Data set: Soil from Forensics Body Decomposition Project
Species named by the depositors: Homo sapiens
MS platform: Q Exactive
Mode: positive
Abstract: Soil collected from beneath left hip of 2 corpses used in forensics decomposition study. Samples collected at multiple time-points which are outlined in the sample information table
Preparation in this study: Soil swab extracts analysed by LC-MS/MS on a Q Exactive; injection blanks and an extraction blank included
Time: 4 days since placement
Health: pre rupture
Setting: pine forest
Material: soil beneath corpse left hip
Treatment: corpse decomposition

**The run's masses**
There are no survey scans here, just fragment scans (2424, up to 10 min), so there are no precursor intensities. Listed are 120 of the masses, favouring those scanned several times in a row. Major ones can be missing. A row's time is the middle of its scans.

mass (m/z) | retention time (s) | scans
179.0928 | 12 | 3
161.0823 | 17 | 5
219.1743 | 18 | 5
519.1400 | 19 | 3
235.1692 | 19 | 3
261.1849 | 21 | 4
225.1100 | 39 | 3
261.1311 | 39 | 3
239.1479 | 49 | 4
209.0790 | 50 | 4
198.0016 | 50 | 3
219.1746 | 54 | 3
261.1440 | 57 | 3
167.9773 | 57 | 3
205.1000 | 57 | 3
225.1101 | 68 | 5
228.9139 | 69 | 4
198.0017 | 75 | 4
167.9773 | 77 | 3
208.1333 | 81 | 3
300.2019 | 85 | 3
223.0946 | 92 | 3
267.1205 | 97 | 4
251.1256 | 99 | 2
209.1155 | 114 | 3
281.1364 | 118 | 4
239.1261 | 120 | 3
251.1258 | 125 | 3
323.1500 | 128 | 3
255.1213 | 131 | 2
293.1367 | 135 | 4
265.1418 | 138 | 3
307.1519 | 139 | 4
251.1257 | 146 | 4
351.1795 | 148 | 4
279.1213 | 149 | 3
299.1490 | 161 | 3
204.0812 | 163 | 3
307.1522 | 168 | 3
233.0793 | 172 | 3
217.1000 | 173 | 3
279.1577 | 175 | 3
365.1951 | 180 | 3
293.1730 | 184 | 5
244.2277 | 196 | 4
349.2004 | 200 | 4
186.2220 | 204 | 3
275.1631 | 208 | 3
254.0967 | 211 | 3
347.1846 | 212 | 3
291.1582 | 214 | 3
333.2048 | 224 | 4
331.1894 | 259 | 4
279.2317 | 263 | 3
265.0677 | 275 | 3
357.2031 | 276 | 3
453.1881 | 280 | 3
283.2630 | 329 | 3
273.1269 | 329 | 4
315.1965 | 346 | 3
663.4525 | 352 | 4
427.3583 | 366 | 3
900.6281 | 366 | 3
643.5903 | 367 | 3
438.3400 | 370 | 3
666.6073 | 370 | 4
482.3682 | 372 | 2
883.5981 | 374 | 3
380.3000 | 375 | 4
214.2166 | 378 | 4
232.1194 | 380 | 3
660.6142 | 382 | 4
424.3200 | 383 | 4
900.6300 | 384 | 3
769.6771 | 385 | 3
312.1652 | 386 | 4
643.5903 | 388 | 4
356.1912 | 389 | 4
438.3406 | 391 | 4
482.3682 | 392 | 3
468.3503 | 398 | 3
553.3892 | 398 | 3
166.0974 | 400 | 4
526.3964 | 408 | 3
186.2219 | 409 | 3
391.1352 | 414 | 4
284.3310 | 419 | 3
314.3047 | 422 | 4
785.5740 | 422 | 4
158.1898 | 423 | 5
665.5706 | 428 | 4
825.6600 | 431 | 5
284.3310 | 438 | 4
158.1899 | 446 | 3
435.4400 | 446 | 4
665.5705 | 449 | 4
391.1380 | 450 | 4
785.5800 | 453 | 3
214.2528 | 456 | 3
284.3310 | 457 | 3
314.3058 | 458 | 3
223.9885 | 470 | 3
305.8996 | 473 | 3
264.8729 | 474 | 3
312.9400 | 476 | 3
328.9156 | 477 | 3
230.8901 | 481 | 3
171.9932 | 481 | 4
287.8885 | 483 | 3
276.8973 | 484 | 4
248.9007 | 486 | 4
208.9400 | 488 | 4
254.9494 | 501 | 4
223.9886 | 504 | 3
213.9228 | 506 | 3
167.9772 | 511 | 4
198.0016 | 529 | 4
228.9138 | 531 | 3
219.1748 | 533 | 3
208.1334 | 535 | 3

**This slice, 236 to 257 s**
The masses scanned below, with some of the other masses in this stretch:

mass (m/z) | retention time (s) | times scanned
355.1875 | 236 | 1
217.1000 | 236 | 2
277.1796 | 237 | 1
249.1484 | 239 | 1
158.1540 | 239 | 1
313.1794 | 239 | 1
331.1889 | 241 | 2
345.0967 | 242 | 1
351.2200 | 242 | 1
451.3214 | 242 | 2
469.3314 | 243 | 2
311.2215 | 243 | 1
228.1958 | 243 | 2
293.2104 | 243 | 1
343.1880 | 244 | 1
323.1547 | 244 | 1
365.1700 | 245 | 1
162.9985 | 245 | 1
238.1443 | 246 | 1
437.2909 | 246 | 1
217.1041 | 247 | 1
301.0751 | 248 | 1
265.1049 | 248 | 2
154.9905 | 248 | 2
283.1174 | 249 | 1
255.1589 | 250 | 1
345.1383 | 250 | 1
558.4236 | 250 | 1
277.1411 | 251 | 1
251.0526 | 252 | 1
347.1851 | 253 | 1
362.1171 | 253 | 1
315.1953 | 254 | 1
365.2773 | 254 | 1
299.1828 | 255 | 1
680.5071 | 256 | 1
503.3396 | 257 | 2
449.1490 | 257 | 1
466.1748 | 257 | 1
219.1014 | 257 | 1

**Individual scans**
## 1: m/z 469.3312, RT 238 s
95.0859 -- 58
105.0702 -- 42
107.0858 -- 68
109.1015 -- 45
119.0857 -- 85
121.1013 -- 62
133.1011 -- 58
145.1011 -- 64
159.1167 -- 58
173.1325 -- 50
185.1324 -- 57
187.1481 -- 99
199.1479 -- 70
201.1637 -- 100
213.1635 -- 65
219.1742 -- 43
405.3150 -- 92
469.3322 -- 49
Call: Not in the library, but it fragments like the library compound (C=C(C)C1CCC2(C(=O)O)CCC3(C)C(CCC4C5(C)CCC(=O)C(C)(C)C5C(O)CC43C)C12) offset by -2.0157 = -H2. Formula C30H44O4, [M+H]+. Most simply two fewer hydrogens (one more ring or double bond), position undetermined. The link is tentative.
Fragment ions:
  95.0859: C7H11+
  105.0702: C8H9+
  107.0858: C8H11+
  109.1015: C8H13+
  119.0857: C9H11+
  121.1013: C9H13+
  133.1011: C10H13+
  145.1011: C11H13+
  159.1167: C12H15+
  173.1325: C13H17+
  185.1324: C14H17+
  187.1481: C14H19+
  199.1479: C15H19+
  201.1637: C15H21+
  213.1635: C16H21+
  219.1742: C15H23O+
  405.3150: C29H41O+ loss of CH2O2 + H2O
  469.3322: C30H45O4+ precursor

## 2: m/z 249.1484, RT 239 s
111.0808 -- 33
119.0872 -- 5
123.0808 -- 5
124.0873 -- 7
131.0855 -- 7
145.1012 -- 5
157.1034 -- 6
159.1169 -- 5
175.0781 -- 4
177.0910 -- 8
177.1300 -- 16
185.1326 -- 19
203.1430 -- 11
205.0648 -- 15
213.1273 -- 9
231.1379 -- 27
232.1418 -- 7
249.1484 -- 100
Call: The ion is C15H21O3+. Estimated probability 1.00. Class: Prenol lipids.
Fragment ions:
  111.0808: C7H11O+
  123.0808: C8H11O+
  131.0855: C10H11+
  145.1012: C11H13+
  159.1169: C12H15+ loss of C3H6O3
  177.0910: C11H13O2+ loss of C4H8O
  185.1326: C14H17+ loss of CH2O2 + H2O
  203.1430: C14H19O+ loss of CH2O2
  213.1273: C15H17O+ loss of 2 H2O
  231.1379: C15H19O2+ loss of H2O
  249.1484: C15H21O3+ precursor

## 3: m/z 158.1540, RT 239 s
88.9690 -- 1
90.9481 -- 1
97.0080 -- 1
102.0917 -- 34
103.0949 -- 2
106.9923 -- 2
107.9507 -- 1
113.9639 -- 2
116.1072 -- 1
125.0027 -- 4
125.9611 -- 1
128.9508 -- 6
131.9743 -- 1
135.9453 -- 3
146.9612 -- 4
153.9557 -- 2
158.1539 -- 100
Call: Likely formula C9H19NO ([M+H]+, ion C9H20NO+). Estimated probability 0.97.
Fragment ions:
  102.0917: C5H12NO+ loss of C4H8
  158.1539: C9H20NO+ precursor

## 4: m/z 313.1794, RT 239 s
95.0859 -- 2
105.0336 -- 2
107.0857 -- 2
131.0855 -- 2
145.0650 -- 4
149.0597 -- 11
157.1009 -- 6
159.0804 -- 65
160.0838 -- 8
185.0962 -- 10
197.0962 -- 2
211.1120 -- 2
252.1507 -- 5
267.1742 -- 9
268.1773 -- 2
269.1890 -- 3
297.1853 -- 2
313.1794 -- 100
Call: The ion is C20H25O3+. Estimated probability 1.00. Class: Prenol lipids.
Fragment ions:
  145.0650: C10H9O+
  149.0597: C9H9O2+
  157.1009: C12H13+
  159.0804: C11H11O+
  185.0962: C13H13O+
  267.1742: C19H23O+ loss of CH2O2
  269.1890: C19H25O+ loss of CO2
  313.1794: C20H25O3+ precursor

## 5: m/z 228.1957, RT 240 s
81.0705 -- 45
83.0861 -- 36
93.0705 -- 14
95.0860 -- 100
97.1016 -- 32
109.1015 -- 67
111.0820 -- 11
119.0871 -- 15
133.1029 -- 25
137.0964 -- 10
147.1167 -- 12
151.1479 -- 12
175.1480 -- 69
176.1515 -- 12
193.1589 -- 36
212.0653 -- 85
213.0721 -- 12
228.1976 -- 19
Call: The ion is C13H26NO2+. Estimated probability 0.99.
Fragment ions:
  81.0705: C6H9+
  83.0861: C6H11+
  93.0705: C7H9+
  95.0860: C7H11+
  97.1016: C7H13+
  109.1015: C8H13+
  147.1167: C11H15+
  151.1479: C11H19+ loss of C2H7NO2
  175.1480: C13H19+ loss of 2 H2O + NH3
  193.1589: C13H21O+ loss of H2O + NH3
  228.1976: C13H26NO2+ precursor

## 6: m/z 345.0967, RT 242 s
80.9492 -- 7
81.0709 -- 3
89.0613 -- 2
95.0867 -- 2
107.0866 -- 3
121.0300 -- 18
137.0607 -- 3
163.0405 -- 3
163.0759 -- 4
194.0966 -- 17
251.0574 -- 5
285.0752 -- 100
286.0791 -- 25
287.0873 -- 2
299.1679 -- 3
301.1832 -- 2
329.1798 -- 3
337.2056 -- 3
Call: Likely formula C18H16O7 ([M+H]+, ion C18H17O7+). Estimated probability 0.83.
Fragment ions:
  163.0759: C10H11O2+
  251.0574: C12H11O6+ loss of C6H6O
  285.0752: C16H13O5+ loss of C2H4O2

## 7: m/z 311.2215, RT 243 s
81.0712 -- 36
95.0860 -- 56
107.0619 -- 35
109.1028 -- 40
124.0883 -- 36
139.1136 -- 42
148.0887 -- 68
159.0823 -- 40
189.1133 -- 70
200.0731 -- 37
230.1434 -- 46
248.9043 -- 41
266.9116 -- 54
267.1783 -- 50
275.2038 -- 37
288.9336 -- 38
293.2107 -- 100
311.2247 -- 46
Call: Likely formula C18H30O4 ([M+H]+, ion C18H31O4+).

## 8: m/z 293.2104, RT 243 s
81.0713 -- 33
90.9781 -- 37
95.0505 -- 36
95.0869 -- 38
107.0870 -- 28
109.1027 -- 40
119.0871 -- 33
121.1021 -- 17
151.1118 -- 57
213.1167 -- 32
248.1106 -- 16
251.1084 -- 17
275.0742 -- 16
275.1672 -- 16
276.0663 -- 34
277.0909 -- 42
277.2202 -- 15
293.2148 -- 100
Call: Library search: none. No formula scored well. By mass alone: 121.1021 C9H13+, 107.0870 C8H11+, 95.0869 C7H11+, 95.0505 C6H7O+.

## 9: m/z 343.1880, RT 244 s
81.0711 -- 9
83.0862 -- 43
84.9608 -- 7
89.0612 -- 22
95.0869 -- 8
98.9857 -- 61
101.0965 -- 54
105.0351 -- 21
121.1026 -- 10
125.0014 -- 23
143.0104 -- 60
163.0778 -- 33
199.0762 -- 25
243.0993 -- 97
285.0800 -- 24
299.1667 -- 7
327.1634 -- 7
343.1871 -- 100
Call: Ion formula probably C14H32O7P+. A better scan would help confirm this. Estimated probability 0.72.
Fragment ions:
  81.0711: C6H9+
  83.0862: C6H11+
  95.0869: C7H11+
  101.0965: C6H13O+
  121.1026: C9H13+
  143.0104: C2H8O5P+
  243.0993: C8H20O6P+
  343.1871: C14H32O7P+ precursor
Possible structures for C14H31O7P [M+H]+ (probability):
  bis(2-butoxyethyl) 2-hydroxyethyl phosphate, CCCCOCCOP(=O)(OCCO)OCCOCCCC: 27%
  something else: 73%

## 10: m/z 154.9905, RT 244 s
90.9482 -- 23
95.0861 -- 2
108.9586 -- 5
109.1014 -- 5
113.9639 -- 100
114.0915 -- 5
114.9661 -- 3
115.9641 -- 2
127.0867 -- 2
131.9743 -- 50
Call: Reads as iron adduct ion (FeC4H7N2O+). Estimated probability 0.92.

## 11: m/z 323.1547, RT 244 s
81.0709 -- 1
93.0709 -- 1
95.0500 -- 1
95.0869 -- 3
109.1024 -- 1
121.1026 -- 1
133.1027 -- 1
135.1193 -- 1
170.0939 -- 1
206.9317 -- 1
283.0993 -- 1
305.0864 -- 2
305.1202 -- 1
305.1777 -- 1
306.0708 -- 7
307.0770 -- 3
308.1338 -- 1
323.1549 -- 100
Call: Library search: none. No formula scored well. By mass alone: 133.1027 C10H13+, 121.1026 C9H13+, 109.1024 C8H13+, 95.0869 C7H11+, 95.0500 C6H7O+, 93.0709 C7H9+, 81.0709 C6H9+.

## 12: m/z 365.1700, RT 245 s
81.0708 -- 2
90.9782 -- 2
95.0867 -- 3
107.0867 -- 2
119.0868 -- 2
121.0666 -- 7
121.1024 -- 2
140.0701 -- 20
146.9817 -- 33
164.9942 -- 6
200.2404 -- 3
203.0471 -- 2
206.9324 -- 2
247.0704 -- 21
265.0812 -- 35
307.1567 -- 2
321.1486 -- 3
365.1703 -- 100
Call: Tentatively bis(2-butoxyethyl) 2-hydroxyethyl phosphate, CCCCOCCOP(=O)(OCCO)OCCOCCCC (C14H31O7P, [M+Na]+). A better scan would help confirm this. Estimated probability 0.66.
Fragment ions:
  81.0708: C6H9+
  95.0867: C7H11+
  107.0867: C8H11+
  119.0868: C9H11+
  121.1024: C9H13+
  146.9817: C2H5NaO4P+
  247.0704: C8H17NaO5P+
  265.0812: C8H19NaO6P+
  365.1703: C14H31NaO7P+ precursor
Possible structures for C14H31O7P [M+Na]+ (probability):
  bis(2-butoxyethyl) 2-hydroxyethyl phosphate, CCCCOCCOP(=O)(OCCO)OCCOCCCC: 66%
  something else: 34%

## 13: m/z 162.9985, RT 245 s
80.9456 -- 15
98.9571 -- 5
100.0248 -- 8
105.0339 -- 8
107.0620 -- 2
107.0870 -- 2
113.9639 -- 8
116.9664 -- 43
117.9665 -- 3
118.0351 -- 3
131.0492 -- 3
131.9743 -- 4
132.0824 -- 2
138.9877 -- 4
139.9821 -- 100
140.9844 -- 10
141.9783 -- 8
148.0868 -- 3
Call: Likely inorganic or metal-containing ion. Estimated probability 0.80.

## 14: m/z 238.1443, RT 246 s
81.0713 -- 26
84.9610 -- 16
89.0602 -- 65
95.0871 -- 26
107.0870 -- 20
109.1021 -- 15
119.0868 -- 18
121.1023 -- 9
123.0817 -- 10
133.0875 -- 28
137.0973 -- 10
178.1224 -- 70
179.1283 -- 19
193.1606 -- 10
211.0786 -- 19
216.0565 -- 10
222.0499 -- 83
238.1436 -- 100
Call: Ion formula probably C13H20NO3+. This spectrum alone may not be enough to confirm it.

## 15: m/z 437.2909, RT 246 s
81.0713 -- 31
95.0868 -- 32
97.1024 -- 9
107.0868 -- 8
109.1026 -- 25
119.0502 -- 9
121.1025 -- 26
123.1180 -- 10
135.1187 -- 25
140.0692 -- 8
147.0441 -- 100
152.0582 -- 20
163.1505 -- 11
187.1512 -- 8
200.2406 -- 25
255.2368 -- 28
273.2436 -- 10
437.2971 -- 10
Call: Likely formula C25H40O6 ([M+H]+, ion C25H41O6+). Estimated probability 0.78.
Fragment ions:
  95.0868: C7H11+
  97.1024: C7H13+
  107.0868: C8H11+
  109.1026: C8H13+
  119.0502: C8H7O+
  121.1025: C9H13+
  123.1180: C9H15+
  147.0441: C9H7O2+
  273.2436: C16H33O3+
Possible structures for C25H40O6 [M+H]+ (probability):
  O=C(C=Cc1ccc(O)cc1)OC(CCCCCCO)CCCCCCCC(O)CO (in silico): 15%
  something else: 85%

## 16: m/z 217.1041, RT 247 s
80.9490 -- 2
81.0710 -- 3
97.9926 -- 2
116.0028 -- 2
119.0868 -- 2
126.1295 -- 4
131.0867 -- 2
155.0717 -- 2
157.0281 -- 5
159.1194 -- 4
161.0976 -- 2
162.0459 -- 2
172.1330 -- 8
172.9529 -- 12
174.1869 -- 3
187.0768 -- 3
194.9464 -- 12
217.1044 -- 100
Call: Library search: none. No formula scored well. By mass alone: 131.0867 C10H11+, 119.0868 C9H11+, 81.0710 C6H9+.

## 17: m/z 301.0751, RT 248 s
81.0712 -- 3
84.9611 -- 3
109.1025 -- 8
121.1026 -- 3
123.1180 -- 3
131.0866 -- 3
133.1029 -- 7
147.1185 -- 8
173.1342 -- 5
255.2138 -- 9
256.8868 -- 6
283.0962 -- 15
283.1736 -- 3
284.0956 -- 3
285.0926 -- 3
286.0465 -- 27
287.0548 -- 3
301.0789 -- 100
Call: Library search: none. No formula scored well. By mass alone: 131.0866 C10H11+, 123.1180 C9H15+, 121.1026 C9H13+, 109.1025 C8H13+, 81.0712 C6H9+.

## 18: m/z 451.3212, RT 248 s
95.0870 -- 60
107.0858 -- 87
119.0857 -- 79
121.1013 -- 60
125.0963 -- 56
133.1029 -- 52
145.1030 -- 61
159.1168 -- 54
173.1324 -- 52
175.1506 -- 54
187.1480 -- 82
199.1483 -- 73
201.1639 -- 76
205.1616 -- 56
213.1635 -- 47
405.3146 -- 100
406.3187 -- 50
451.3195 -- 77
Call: Appears at about the same time as scan 1, and the two masses fit one molecule, C30H44O4, as [M+H]+ there and [M+H-H2O]+ here. That would make the ion C30H43O3+.
Fragment ions:
  107.0858: C8H11+
  119.0857: C9H11+
  121.1013: C9H13+
  159.1168: C12H15+
  173.1324: C13H17+
  187.1480: C14H19+
  199.1483: C15H19+
  201.1639: C15H21+
  213.1635: C16H21+
  405.3146: C29H41O+ loss of CH2O2
  451.3195: C30H43O3+ precursor

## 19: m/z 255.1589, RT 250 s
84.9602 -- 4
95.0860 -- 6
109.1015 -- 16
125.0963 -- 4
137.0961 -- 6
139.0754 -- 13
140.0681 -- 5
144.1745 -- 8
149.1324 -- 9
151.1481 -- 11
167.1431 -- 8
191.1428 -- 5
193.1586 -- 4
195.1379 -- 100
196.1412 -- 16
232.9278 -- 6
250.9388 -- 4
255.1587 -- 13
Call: The ion is C14H23O4+. Estimated probability 0.99.
Fragment ions:
  95.0860: C7H11+
  109.1015: C8H13+
  125.0963: C8H13O+
  137.0961: C9H13O+
  139.0754: C8H11O2+
  149.1324: C11H17+
  151.1481: C11H19+
  167.1431: C11H19O+ loss of C3H4O3
  191.1428: C13H19O+ loss of CH2O2 + H2O
  195.1379: C12H19O2+ loss of C2H4O2
  255.1587: C14H23O4+ precursor

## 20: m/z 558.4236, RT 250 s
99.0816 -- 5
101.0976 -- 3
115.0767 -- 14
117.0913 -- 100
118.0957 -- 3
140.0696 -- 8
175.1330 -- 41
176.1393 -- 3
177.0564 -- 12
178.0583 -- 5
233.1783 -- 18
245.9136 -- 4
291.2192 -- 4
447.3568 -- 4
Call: Tentatively PPG (9), CC(O)COC(C)COC(C)COC(C)COC(C)COC(C)COC(C)COC(C)COC(C)CO (C27H56O10, [M+NH4]+). Estimated probability 0.66. Class: Organooxygen compounds.
Fragment ions:
  99.0816: C6H11O+
  115.0767: C6H11O2+
  117.0913: C6H13O2+
  175.1330: C9H19O3+
  233.1783: C15H23NO+•
Possible structures for C27H56O10 [M+NH4]+ (probability):
  PPG (9), CC(O)COC(C)COC(C)COC(C)COC(C)COC(C)COC(C)COC(C)COC(C)CO: 66%
  something else: 34%

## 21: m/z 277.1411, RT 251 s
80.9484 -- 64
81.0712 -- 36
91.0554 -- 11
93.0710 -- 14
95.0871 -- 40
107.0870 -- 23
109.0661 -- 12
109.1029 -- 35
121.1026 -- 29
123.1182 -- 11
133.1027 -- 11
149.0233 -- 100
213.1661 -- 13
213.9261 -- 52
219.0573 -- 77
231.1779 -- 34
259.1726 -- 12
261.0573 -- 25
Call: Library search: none. No formula scored well. By mass alone: 123.1182 C9H15+, 121.1026 C9H13+, 109.0661 C7H9O+, 93.0710 C7H9+, 91.0554 C7H7+, 81.0712 C6H9+.

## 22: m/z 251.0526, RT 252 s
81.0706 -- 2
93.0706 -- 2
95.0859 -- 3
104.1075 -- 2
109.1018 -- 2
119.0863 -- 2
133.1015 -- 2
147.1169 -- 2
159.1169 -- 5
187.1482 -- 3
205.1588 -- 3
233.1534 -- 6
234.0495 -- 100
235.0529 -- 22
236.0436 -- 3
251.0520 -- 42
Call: Ion formula probably C10H12NaO6+. Estimated probability 0.75.
Fragment ions:
  234.0495: C10H11NaO5+•
  251.0520: C10H12NaO6+ precursor

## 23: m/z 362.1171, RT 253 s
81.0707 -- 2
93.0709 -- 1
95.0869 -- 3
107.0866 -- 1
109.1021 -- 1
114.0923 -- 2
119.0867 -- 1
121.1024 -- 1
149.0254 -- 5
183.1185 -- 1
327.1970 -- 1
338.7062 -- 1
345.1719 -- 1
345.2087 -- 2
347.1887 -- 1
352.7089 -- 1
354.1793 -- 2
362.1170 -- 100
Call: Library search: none. Formula candidates: C17H20N3O4S+ 0.43; C25H16NO2+ 0.14. By mass alone: 121.1024 C9H13+, 119.0867 C9H11+, 114.0923 C6H12NO+, 109.1021 C8H13+, 107.0866 C8H11+, 95.0869 C7H11+, 93.0709 C7H9+, 81.0707 C6H9+.

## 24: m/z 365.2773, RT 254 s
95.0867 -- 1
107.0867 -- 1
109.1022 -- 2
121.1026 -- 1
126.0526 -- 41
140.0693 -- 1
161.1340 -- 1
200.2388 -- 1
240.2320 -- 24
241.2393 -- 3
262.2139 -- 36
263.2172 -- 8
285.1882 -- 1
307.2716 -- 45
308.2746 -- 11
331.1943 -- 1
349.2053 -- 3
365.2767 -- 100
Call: Lauramidopropyl betaine, CCCCCCCCCCCC(=O)NCCC[N+](C)(C)CC(=O)[O-] or a close isomer (C19H38N2O3, [M+Na]+). Estimated probability 0.91.
Fragment ions:
  109.1022: C8H13+
  126.0526: C4H9NNaO2+
  240.2320: C15H30NO+
  262.2139: C15H29NNaO+
  307.2716: C17H36N2NaO+ loss of C2H2O2
  365.2767: C19H38N2NaO3+ precursor

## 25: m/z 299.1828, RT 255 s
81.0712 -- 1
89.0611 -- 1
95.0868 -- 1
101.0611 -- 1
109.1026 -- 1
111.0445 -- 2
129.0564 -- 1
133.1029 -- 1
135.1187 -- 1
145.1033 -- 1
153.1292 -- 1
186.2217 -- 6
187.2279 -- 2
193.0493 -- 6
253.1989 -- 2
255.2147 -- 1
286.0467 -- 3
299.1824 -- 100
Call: Ion formula probably C14H28NaO5+. This spectrum alone may not be enough to confirm it.

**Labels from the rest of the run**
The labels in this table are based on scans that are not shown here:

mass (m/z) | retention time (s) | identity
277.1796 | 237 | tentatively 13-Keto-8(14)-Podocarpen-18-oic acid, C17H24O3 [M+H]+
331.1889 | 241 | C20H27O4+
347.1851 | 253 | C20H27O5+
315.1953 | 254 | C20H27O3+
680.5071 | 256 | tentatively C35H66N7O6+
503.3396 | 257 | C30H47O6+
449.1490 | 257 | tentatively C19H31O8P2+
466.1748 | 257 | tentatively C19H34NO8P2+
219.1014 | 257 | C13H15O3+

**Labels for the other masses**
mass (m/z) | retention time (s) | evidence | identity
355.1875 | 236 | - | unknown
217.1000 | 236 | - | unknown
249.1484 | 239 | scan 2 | C15H21O3+
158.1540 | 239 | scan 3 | probably C9H19NO [M+H]+
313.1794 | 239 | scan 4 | C20H25O3+
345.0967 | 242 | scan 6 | probably C18H16O7 [M+H]+
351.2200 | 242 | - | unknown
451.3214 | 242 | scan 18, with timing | probably [M+H-H2O]+ of the molecule that gives 469.3314 (C30H44O4)
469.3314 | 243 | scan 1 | probably C30H44O4 [M+H]+
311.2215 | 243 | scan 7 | probably C18H30O4 [M+H]+
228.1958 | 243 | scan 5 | C13H26NO2+
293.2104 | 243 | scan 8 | unknown
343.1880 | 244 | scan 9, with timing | probably [M+H]+ of the molecule that gives 365.1700 (tentatively bis(2-butoxyethyl) 2-hydroxyethyl phosphate), usually a lab contaminant
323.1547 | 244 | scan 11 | unknown
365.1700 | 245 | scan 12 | tentatively bis(2-butoxyethyl) 2-hydroxyethyl phosphate, C14H31O7P [M+Na]+, usually a lab contaminant
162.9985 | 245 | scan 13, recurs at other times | probably an inorganic or metal-containing ion (perhaps background, or a peak's tail)
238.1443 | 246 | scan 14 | tentatively C13H20NO3+
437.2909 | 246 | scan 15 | probably C25H40O6 [M+H]+
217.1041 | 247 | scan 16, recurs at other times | unknown (perhaps background, or a peak's tail)
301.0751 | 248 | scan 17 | unknown
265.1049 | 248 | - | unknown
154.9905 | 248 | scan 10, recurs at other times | probably an iron adduct ion (perhaps background, or a peak's tail)
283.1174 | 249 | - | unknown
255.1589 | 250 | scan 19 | C14H23O4+
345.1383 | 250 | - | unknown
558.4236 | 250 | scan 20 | tentatively PPG (9), C27H56O10 [M+NH4]+, usually a lab contaminant
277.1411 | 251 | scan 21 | unknown
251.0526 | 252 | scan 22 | tentatively C10H12NaO6+
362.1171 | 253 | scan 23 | unknown
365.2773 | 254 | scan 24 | Lauramidopropyl betaine or an isomer, C19H38N2O3 [M+Na]+, usually a lab contaminant
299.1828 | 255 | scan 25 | tentatively C14H28NaO5+

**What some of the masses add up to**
- At 243 s, 2 masses probably come from one molecule, C30H44O4: 469.3314 [M+H]+ and 451.3214 [M+H-H2O]+.
- At 245 s, 2 masses probably come from one molecule, tentatively bis(2-butoxyethyl) 2-hydroxyethyl phosphate (C14H31O7P), usually a lab contaminant: 365.1700 [M+Na]+ and 343.1880 [M+H]+.